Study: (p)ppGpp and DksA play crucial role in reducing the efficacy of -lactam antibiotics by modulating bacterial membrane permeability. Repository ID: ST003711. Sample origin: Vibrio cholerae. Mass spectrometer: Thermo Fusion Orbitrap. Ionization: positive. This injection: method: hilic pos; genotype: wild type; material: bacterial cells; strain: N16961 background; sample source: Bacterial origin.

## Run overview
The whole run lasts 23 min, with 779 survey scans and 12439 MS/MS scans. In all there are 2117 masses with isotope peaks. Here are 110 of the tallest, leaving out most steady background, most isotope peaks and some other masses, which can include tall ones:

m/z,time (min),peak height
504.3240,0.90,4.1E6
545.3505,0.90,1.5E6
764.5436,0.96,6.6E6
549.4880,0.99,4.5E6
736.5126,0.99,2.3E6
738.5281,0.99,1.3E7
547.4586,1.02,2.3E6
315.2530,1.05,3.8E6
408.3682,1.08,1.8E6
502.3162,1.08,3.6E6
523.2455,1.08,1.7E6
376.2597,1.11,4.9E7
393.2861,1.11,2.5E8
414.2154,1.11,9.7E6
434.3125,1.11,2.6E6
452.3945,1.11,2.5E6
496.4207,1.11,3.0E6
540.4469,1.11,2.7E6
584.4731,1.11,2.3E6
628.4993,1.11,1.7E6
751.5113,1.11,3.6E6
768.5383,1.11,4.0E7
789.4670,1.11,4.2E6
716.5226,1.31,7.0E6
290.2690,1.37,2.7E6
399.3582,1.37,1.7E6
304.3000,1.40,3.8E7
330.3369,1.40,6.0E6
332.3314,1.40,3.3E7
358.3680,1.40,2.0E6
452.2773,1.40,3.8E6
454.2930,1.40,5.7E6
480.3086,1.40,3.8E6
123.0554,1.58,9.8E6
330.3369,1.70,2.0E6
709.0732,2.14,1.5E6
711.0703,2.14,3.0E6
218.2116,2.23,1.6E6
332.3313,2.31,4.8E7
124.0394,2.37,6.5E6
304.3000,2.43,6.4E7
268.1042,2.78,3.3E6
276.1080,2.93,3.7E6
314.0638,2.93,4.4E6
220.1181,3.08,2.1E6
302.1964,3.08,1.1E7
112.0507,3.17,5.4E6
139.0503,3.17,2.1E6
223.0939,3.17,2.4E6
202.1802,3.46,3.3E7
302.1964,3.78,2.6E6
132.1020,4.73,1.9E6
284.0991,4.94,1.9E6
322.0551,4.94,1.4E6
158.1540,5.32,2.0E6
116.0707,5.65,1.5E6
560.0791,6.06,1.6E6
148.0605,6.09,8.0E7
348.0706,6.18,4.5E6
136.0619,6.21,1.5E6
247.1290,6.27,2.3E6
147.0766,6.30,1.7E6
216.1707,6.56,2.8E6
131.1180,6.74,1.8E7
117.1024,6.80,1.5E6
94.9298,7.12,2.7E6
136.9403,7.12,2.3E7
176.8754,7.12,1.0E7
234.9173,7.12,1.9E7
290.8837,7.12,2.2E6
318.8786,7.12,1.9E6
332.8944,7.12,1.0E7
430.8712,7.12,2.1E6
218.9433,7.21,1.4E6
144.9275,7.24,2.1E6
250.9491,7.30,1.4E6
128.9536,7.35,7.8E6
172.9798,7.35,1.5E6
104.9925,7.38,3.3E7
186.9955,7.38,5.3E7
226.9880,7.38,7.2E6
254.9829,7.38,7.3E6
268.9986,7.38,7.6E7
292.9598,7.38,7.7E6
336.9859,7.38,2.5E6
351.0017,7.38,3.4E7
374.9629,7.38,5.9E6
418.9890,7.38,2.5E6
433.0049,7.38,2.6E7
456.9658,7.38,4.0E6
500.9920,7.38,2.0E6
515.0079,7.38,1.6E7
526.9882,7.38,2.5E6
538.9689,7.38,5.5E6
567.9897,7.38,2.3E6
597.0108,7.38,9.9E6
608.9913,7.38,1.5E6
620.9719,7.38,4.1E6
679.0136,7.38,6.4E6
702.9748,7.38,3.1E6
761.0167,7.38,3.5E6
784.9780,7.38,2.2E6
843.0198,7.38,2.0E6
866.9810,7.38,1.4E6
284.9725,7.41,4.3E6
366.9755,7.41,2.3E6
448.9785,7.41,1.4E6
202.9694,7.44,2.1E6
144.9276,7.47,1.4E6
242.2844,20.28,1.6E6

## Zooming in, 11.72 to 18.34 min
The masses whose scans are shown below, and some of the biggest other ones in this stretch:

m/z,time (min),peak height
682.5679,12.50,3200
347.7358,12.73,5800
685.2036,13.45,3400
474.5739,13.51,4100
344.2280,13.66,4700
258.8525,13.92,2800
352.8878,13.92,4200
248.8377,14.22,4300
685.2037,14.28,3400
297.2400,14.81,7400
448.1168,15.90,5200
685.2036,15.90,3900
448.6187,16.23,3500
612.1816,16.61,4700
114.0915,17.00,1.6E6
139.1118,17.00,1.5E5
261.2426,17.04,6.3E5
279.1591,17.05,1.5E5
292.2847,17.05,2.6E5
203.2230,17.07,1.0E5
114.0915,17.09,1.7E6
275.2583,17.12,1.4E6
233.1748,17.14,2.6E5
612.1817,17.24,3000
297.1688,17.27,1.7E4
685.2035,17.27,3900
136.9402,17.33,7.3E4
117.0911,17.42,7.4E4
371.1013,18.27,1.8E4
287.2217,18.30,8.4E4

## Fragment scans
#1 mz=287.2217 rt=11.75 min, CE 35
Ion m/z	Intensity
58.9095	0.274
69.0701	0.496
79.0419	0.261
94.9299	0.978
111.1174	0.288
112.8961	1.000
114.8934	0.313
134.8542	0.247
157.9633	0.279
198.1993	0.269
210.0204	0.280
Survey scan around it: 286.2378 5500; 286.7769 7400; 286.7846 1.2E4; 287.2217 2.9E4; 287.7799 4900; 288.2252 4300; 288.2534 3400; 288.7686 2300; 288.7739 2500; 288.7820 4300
Best ion formula, uncertain: C16H31O4+. Some main peaks are unassigned, so the spectrum may be mixed. The spectrum may be mixed.

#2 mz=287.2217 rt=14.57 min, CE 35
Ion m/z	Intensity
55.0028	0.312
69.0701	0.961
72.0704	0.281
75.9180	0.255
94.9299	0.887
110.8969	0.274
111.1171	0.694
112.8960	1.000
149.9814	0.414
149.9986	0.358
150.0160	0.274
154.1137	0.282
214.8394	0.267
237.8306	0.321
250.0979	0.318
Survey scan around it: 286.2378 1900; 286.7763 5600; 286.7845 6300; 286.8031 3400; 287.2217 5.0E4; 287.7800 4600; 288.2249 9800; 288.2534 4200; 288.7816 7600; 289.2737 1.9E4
Best ion formula, uncertain: C16H31O4+. Some main peaks are unassigned, so the spectrum may be mixed.

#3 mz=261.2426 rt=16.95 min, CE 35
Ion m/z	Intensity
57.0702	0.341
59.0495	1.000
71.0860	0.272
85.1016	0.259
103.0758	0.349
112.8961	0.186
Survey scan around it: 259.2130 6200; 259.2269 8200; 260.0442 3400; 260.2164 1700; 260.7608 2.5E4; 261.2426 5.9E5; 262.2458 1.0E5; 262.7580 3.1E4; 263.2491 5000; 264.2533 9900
Likely formula C15H32O3 ([M+H]+, ion C15H33O3+). (p = 0.97). Likely class: Organooxygen compounds.
Assigned peaks: 57.0702 C4H9+; 59.0495 C3H7O+; 71.0860 C5H11+; 85.1016 C6H13+; 103.0758 C5H11O2+
Chance of each structure for C15H32O3 [M+H]+: 1-[2-(2-methoxyethoxy)ethoxy]decane, CCCCCCCCCCOCCOCCOC 0.45; none of these 0.55

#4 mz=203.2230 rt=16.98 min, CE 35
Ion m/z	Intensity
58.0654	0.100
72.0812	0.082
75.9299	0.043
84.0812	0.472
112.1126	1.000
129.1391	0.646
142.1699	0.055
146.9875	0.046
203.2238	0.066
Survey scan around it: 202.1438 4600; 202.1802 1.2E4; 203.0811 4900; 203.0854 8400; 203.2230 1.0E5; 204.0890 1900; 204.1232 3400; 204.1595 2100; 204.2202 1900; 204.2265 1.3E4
Spermine, C10H26N4, [M+H]+, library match (level 2). SMILES NCCCNCCCCNCCCN.
Assigned peaks: 58.0654 C3H8N+; 72.0812 C4H10N+; 84.0812 C5H10N+; 129.1391 C7H17N2+ (piece *CCCCNCCCN); 203.2238 C10H27N4+ (precursor)

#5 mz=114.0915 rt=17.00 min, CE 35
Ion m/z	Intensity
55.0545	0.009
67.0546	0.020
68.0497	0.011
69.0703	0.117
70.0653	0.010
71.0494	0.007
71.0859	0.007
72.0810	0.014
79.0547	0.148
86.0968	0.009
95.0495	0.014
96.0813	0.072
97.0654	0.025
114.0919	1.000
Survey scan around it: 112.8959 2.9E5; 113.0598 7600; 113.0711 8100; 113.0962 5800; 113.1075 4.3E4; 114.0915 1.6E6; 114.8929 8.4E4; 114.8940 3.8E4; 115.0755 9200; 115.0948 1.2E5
Ion formula C6H12NO+; adduct and structure open. (p = 1.00).
Assigned peaks: 55.0545 C4H7+ loss of C2H5NO; 67.0546 C5H7+ loss of CH5NO; 68.0497 C4H6N+ loss of C2H6O; 69.0703 C5H9+ loss of CH3NO; 70.0653 C4H8N+ loss of C2H4O; 71.0494 C4H7O+ loss of C2H5N; 71.0859 C5H11+ loss of HNCO; 72.0810 C4H10N+ loss of C2H2O; 79.0547 C6H7+ loss of H2O + NH3; 86.0968 C5H12N+ loss of CO; 96.0813 C6H10N+ loss of H2O; 97.0654 C6H9O+ loss of NH3; 114.0919 C6H12NO+ (precursor)

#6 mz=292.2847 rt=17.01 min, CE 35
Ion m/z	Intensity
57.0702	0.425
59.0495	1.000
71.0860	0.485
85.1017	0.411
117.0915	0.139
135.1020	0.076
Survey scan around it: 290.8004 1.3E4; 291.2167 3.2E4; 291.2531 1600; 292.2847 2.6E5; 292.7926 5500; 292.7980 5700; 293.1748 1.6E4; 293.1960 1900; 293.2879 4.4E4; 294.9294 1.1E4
Likely formula C16H34O3 ([M+NH4]+, ion C16H38NO3+). (p = 0.95).
Assigned peaks: 57.0702 C4H9+; 59.0495 C3H7O+; 71.0860 C5H11+; 85.1017 C6H13+; 117.0915 C6H13O2+; 135.1020 C6H15O3+

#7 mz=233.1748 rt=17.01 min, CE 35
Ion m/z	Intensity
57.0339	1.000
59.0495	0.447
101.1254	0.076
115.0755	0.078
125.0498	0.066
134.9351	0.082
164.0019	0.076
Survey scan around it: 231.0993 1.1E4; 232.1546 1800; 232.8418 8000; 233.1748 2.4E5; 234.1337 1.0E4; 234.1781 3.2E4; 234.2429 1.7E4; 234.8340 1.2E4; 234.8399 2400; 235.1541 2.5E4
Ion formula C12H25O4+; adduct and structure open. (p = 0.98).
Assigned peaks: 57.0339 C3H5O+; 59.0495 C3H7O+; 115.0755 C6H11O2+
Chance of each structure: C=CCOCC(C)OCC(C)OCC(C)O as [M+H]+ 0.05; Tetrapropylene glycol, CC(O)COC(C)COC(C)COC(C)CO as [M+H-H2O]+ 0.05; none of these 0.90

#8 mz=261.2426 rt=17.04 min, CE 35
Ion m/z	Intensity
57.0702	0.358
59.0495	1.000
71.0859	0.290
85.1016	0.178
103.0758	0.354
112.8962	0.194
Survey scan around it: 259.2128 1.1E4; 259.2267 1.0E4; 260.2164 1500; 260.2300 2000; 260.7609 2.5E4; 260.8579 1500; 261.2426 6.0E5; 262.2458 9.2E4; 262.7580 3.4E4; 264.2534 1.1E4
Likely formula C15H32O3 ([M+H]+, ion C15H33O3+). (p = 0.97). Likely class: Organooxygen compounds.
Assigned peaks: 57.0702 C4H9+; 59.0495 C3H7O+; 71.0859 C5H11+; 85.1016 C6H13+; 103.0758 C5H11O2+
Chance of each structure for C15H32O3 [M+H]+: 1-[2-(2-methoxyethoxy)ethoxy]decane, CCCCCCCCCCOCCOCCOC 0.45; none of these 0.55

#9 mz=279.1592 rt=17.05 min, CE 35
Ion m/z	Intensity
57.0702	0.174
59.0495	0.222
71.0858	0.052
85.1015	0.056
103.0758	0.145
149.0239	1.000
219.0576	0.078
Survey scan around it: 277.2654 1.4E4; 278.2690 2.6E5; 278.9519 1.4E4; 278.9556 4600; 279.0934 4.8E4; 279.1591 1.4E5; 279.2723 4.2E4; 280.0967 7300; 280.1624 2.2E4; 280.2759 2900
C16H23O4+ fits the precursor's mass; [M+H]+ of C16H22O4. Structure not assigned.
Assigned peaks: 57.0702 C4H9+; 59.0495 C3H7O+; 71.0858 C5H11+; 85.1015 C6H13+; 103.0758 C5H11O2+; 149.0239 C8H5O3+

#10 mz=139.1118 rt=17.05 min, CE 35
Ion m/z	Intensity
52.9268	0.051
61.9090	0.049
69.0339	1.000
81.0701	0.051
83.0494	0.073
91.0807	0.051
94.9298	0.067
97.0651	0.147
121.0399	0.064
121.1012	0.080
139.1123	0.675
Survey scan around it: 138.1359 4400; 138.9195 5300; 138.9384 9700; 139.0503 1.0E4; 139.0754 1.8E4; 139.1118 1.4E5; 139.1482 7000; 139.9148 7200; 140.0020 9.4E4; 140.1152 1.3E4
Formula C9H14O, ion [M+H]+. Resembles Isophorone (C1C(C)=CC(=O)CC1(C)C) but not peak for peak; possibly an isomer.
Assigned peaks: 69.0339 C4H5O+ loss of C5H10; 81.0701 C6H9+ loss of C3H6O; 83.0494 C5H7O+ loss of C4H8; 97.0651 C6H9O+ loss of C3H6; 121.1012 C9H13+ loss of H2O; 139.1123 C9H15O+ (precursor)

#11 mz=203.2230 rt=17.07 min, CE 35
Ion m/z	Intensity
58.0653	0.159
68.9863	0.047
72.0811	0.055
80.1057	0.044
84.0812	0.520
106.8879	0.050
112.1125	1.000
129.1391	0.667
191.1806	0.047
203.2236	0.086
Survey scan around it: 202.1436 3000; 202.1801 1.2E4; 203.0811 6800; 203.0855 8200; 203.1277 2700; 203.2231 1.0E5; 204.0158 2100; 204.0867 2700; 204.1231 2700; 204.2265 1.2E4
[M+H]+, C10H26N4, N(CCCN)CCCCNCCCN, Spermine [level 2].
Assigned peaks: 58.0653 C3H8N+; 72.0811 C4H10N+; 84.0812 C5H10N+; 129.1391 C7H17N2+ (piece *CCCCNCCCN); 203.2236 C10H27N4+ (precursor)

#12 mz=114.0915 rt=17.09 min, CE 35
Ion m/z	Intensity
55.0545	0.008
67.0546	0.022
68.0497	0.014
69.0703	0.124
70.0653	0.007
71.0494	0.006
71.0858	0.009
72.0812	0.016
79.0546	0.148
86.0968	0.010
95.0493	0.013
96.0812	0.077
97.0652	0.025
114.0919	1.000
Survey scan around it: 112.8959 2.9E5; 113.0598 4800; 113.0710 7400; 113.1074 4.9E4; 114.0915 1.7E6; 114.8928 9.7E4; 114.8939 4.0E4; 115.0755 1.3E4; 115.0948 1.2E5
Ion formula C6H12NO+; adduct and structure open. (p = 1.00).
Assigned peaks: 55.0545 C4H7+ loss of C2H5NO; 67.0546 C5H7+ loss of CH5NO; 68.0497 C4H6N+ loss of C2H6O; 69.0703 C5H9+ loss of CH3NO; 70.0653 C4H8N+ loss of C2H4O; 71.0494 C4H7O+ loss of C2H5N; 71.0858 C5H11+ loss of HNCO; 72.0812 C4H10N+ loss of C2H2O; 79.0546 C6H7+ loss of H2O + NH3; 86.0968 C5H12N+ loss of CO; 96.0812 C6H10N+ loss of H2O; 97.0652 C6H9O+ loss of NH3; 114.0919 C6H12NO+ (precursor)

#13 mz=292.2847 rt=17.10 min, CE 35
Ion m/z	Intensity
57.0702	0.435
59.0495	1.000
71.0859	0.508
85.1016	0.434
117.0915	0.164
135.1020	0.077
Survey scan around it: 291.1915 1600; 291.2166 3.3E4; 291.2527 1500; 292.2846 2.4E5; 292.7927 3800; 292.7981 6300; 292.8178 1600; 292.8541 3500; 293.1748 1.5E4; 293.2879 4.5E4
Likely formula C16H34O3 ([M+NH4]+, ion C16H38NO3+). (p = 0.95).
Assigned peaks: 57.0702 C4H9+; 59.0495 C3H7O+; 71.0859 C5H11+; 85.1016 C6H13+; 117.0915 C6H13O2+; 135.1020 C6H15O3+

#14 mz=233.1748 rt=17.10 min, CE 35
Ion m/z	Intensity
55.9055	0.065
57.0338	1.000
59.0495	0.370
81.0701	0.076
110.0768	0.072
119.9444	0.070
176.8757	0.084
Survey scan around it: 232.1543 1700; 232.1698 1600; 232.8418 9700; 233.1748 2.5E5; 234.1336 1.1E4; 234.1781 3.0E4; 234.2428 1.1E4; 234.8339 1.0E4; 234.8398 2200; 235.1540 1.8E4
Ion formula C12H25O4+; adduct and structure open. (p = 0.98).
Assigned peaks: 57.0338 C3H5O+; 59.0495 C3H7O+; 81.0701 C6H9+
Chance of each structure: C=CCOCC(C)OCC(C)OCC(C)O as [M+H]+ 0.05; Tetrapropylene glycol, CC(O)COC(C)COC(C)COC(C)CO as [M+H-H2O]+ 0.05; none of these 0.90

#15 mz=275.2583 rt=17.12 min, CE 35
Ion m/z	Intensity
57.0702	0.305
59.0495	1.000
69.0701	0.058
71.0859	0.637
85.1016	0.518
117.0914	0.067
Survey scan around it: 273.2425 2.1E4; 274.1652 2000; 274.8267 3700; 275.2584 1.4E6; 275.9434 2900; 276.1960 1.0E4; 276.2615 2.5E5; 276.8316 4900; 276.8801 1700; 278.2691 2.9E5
Likely formula C16H34O3 ([M+H]+, ion C16H35O3+). (p = 0.99).
Assigned peaks: 57.0702 C4H9+; 59.0495 C3H7O+; 69.0701 C5H9+; 71.0859 C5H11+; 85.1016 C6H13+; 117.0914 C6H13O2+
Chance of each structure for C16H34O3 [M+H]+: 1-(1-decoxypropan-2-yloxy)propan-2-ol, CCCCCCCCCCOCC(C)OCC(C)O 0.11; CC(C)CCCC(C)CCOCC(C)OCC(C)O (in silico) 0.08; none of these 0.81

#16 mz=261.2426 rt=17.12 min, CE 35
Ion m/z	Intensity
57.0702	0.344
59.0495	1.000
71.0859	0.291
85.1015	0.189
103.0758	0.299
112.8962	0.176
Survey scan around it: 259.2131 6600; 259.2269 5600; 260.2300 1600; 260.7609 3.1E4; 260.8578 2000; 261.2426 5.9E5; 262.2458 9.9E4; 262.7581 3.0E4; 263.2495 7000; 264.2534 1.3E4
Likely formula C15H32O3 ([M+H]+, ion C15H33O3+). (p = 0.97). Likely class: Organooxygen compounds.
Assigned peaks: 57.0702 C4H9+; 59.0495 C3H7O+; 71.0859 C5H11+; 85.1015 C6H13+; 103.0758 C5H11O2+
Chance of each structure for C15H32O3 [M+H]+: 1-[2-(2-methoxyethoxy)ethoxy]decane, CCCCCCCCCCOCCOCCOC 0.45; none of these 0.55

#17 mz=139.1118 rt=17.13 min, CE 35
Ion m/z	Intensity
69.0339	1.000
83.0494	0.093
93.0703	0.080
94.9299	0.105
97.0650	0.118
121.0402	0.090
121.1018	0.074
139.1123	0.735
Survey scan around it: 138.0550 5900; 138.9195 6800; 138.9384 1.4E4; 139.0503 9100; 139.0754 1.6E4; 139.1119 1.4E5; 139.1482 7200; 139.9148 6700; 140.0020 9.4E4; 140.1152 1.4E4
Level 2: Isophorone | C9H14O | [M+H]+ | CC1=CC(=O)CC(C)(C)C1.
Assigned peaks: 69.0339 C4H5O+ loss of C5H10; 83.0494 C5H7O+ loss of C4H8; 93.0703 C7H9+ loss of C2H6O; 97.0650 C6H9O+ loss of C3H6; 121.1018 C9H13+ loss of H2O; 139.1123 C9H15O+ (precursor)

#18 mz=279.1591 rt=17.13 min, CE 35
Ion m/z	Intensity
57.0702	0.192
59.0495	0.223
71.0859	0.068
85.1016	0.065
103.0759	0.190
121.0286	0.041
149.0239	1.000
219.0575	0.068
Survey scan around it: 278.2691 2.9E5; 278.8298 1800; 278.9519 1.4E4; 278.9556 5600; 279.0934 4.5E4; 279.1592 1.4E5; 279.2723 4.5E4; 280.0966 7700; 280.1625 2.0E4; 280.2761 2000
C16H23O4+ fits the precursor's mass; [M+H]+ of C16H22O4. Structure not assigned.
Assigned peaks: 57.0702 C4H9+; 59.0495 C3H7O+; 71.0859 C5H11+; 85.1016 C6H13+; 103.0759 C5H11O2+; 121.0286 C7H5O2+; 149.0239 C8H5O3+

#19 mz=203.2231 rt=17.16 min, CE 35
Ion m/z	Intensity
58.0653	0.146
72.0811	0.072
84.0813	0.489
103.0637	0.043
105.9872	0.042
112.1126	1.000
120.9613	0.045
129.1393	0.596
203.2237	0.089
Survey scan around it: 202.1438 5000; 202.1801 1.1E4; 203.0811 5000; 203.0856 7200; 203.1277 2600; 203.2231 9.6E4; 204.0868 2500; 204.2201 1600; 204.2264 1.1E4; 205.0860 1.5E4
Putatively Spermine (C10H26N4, [M+H]+): C(CCNCCCN)CNCCCN.
Assigned peaks: 58.0653 C3H8N+; 72.0811 C4H10N+; 84.0813 C5H10N+; 129.1393 C7H17N2+ (piece *CCCCNCCCN); 203.2237 C10H27N4+ (precursor)

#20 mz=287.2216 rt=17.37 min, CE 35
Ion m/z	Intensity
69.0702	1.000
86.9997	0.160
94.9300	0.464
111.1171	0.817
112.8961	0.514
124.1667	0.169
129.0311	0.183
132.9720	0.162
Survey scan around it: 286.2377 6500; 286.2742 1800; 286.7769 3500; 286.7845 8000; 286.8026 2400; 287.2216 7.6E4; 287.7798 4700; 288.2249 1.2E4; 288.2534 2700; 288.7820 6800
[M+H]+ of C16H30O4, probably 2,2,4-Trimethyl-1,3-pentadienol diisobutyrate, CC(C)C(=O)OCC(C)(C)C(OC(=O)C(C)C)C(C)C. (p = 0.86).
Assigned peaks: 69.0702 C5H9+; 111.1171 C8H15+
Chance of each structure for C16H30O4 [M+H]+: 2,2,4-Trimethyl-1,3-pentadienol diisobutyrate, CC(C)C(=O)OCC(C)(C)C(OC(=O)C(C)C)C(C)C 0.86; none of these 0.14

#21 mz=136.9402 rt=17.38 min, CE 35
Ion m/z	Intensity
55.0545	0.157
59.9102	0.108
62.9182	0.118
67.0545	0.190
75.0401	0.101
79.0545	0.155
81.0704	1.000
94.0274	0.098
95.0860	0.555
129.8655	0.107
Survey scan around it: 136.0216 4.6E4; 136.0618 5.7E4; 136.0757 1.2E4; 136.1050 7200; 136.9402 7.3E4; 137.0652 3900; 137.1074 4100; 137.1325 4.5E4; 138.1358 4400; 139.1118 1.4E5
No confident formula. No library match.

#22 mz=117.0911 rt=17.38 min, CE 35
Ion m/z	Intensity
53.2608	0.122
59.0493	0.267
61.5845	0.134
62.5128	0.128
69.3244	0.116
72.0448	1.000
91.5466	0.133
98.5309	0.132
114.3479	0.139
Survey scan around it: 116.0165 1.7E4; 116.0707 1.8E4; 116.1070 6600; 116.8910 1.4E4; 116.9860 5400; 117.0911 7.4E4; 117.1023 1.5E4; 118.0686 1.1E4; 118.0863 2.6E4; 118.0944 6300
Likely formula C6H12O2 ([M+H]+, ion C6H13O2+). Some main peaks are unassigned, so the spectrum may be mixed.

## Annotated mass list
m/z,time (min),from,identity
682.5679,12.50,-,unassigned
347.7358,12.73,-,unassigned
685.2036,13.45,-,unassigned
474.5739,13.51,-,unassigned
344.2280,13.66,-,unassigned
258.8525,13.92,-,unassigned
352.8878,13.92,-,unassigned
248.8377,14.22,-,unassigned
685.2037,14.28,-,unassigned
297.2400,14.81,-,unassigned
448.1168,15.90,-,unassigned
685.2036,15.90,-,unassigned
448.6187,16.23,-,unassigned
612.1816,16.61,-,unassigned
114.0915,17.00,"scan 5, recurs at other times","C6H12NO+ (perhaps background, or a peak's tail)"
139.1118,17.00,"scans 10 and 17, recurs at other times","putatively Isophorone, C9H14O [M+H]+ (perhaps background, or a peak's tail)"
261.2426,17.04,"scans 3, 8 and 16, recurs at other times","probably C15H32O3 [M+H]+ (perhaps background, or a peak's tail)"
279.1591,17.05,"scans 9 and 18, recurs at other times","probably C16H22O4 [M+H]+ (perhaps background, or a peak's tail)"
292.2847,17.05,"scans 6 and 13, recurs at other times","probably C16H34O3 [M+NH4]+ (perhaps background, or a peak's tail)"
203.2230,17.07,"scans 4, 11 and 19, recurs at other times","putatively Spermine, C10H26N4 [M+H]+ (perhaps background, or a peak's tail)"
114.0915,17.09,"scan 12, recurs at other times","C6H12NO+ (perhaps background, or a peak's tail)"
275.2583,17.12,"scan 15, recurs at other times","probably C16H34O3 [M+H]+ (perhaps background, or a peak's tail)"
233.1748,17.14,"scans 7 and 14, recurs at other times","C12H25O4+ (perhaps background, or a peak's tail)"
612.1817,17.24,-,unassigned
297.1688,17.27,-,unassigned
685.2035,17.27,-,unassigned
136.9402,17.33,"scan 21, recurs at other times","unassigned (perhaps background, or a peak's tail)"
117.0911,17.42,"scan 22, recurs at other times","probably C6H12O2 [M+H]+ (the spectrum may be mixed) (perhaps background, or a peak's tail)"
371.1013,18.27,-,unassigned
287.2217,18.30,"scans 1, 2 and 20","likely 2,2,4-Trimethyl-1,3-pentadienol diisobutyrate, C16H30O4 [M+H]+, usually a lab contaminant"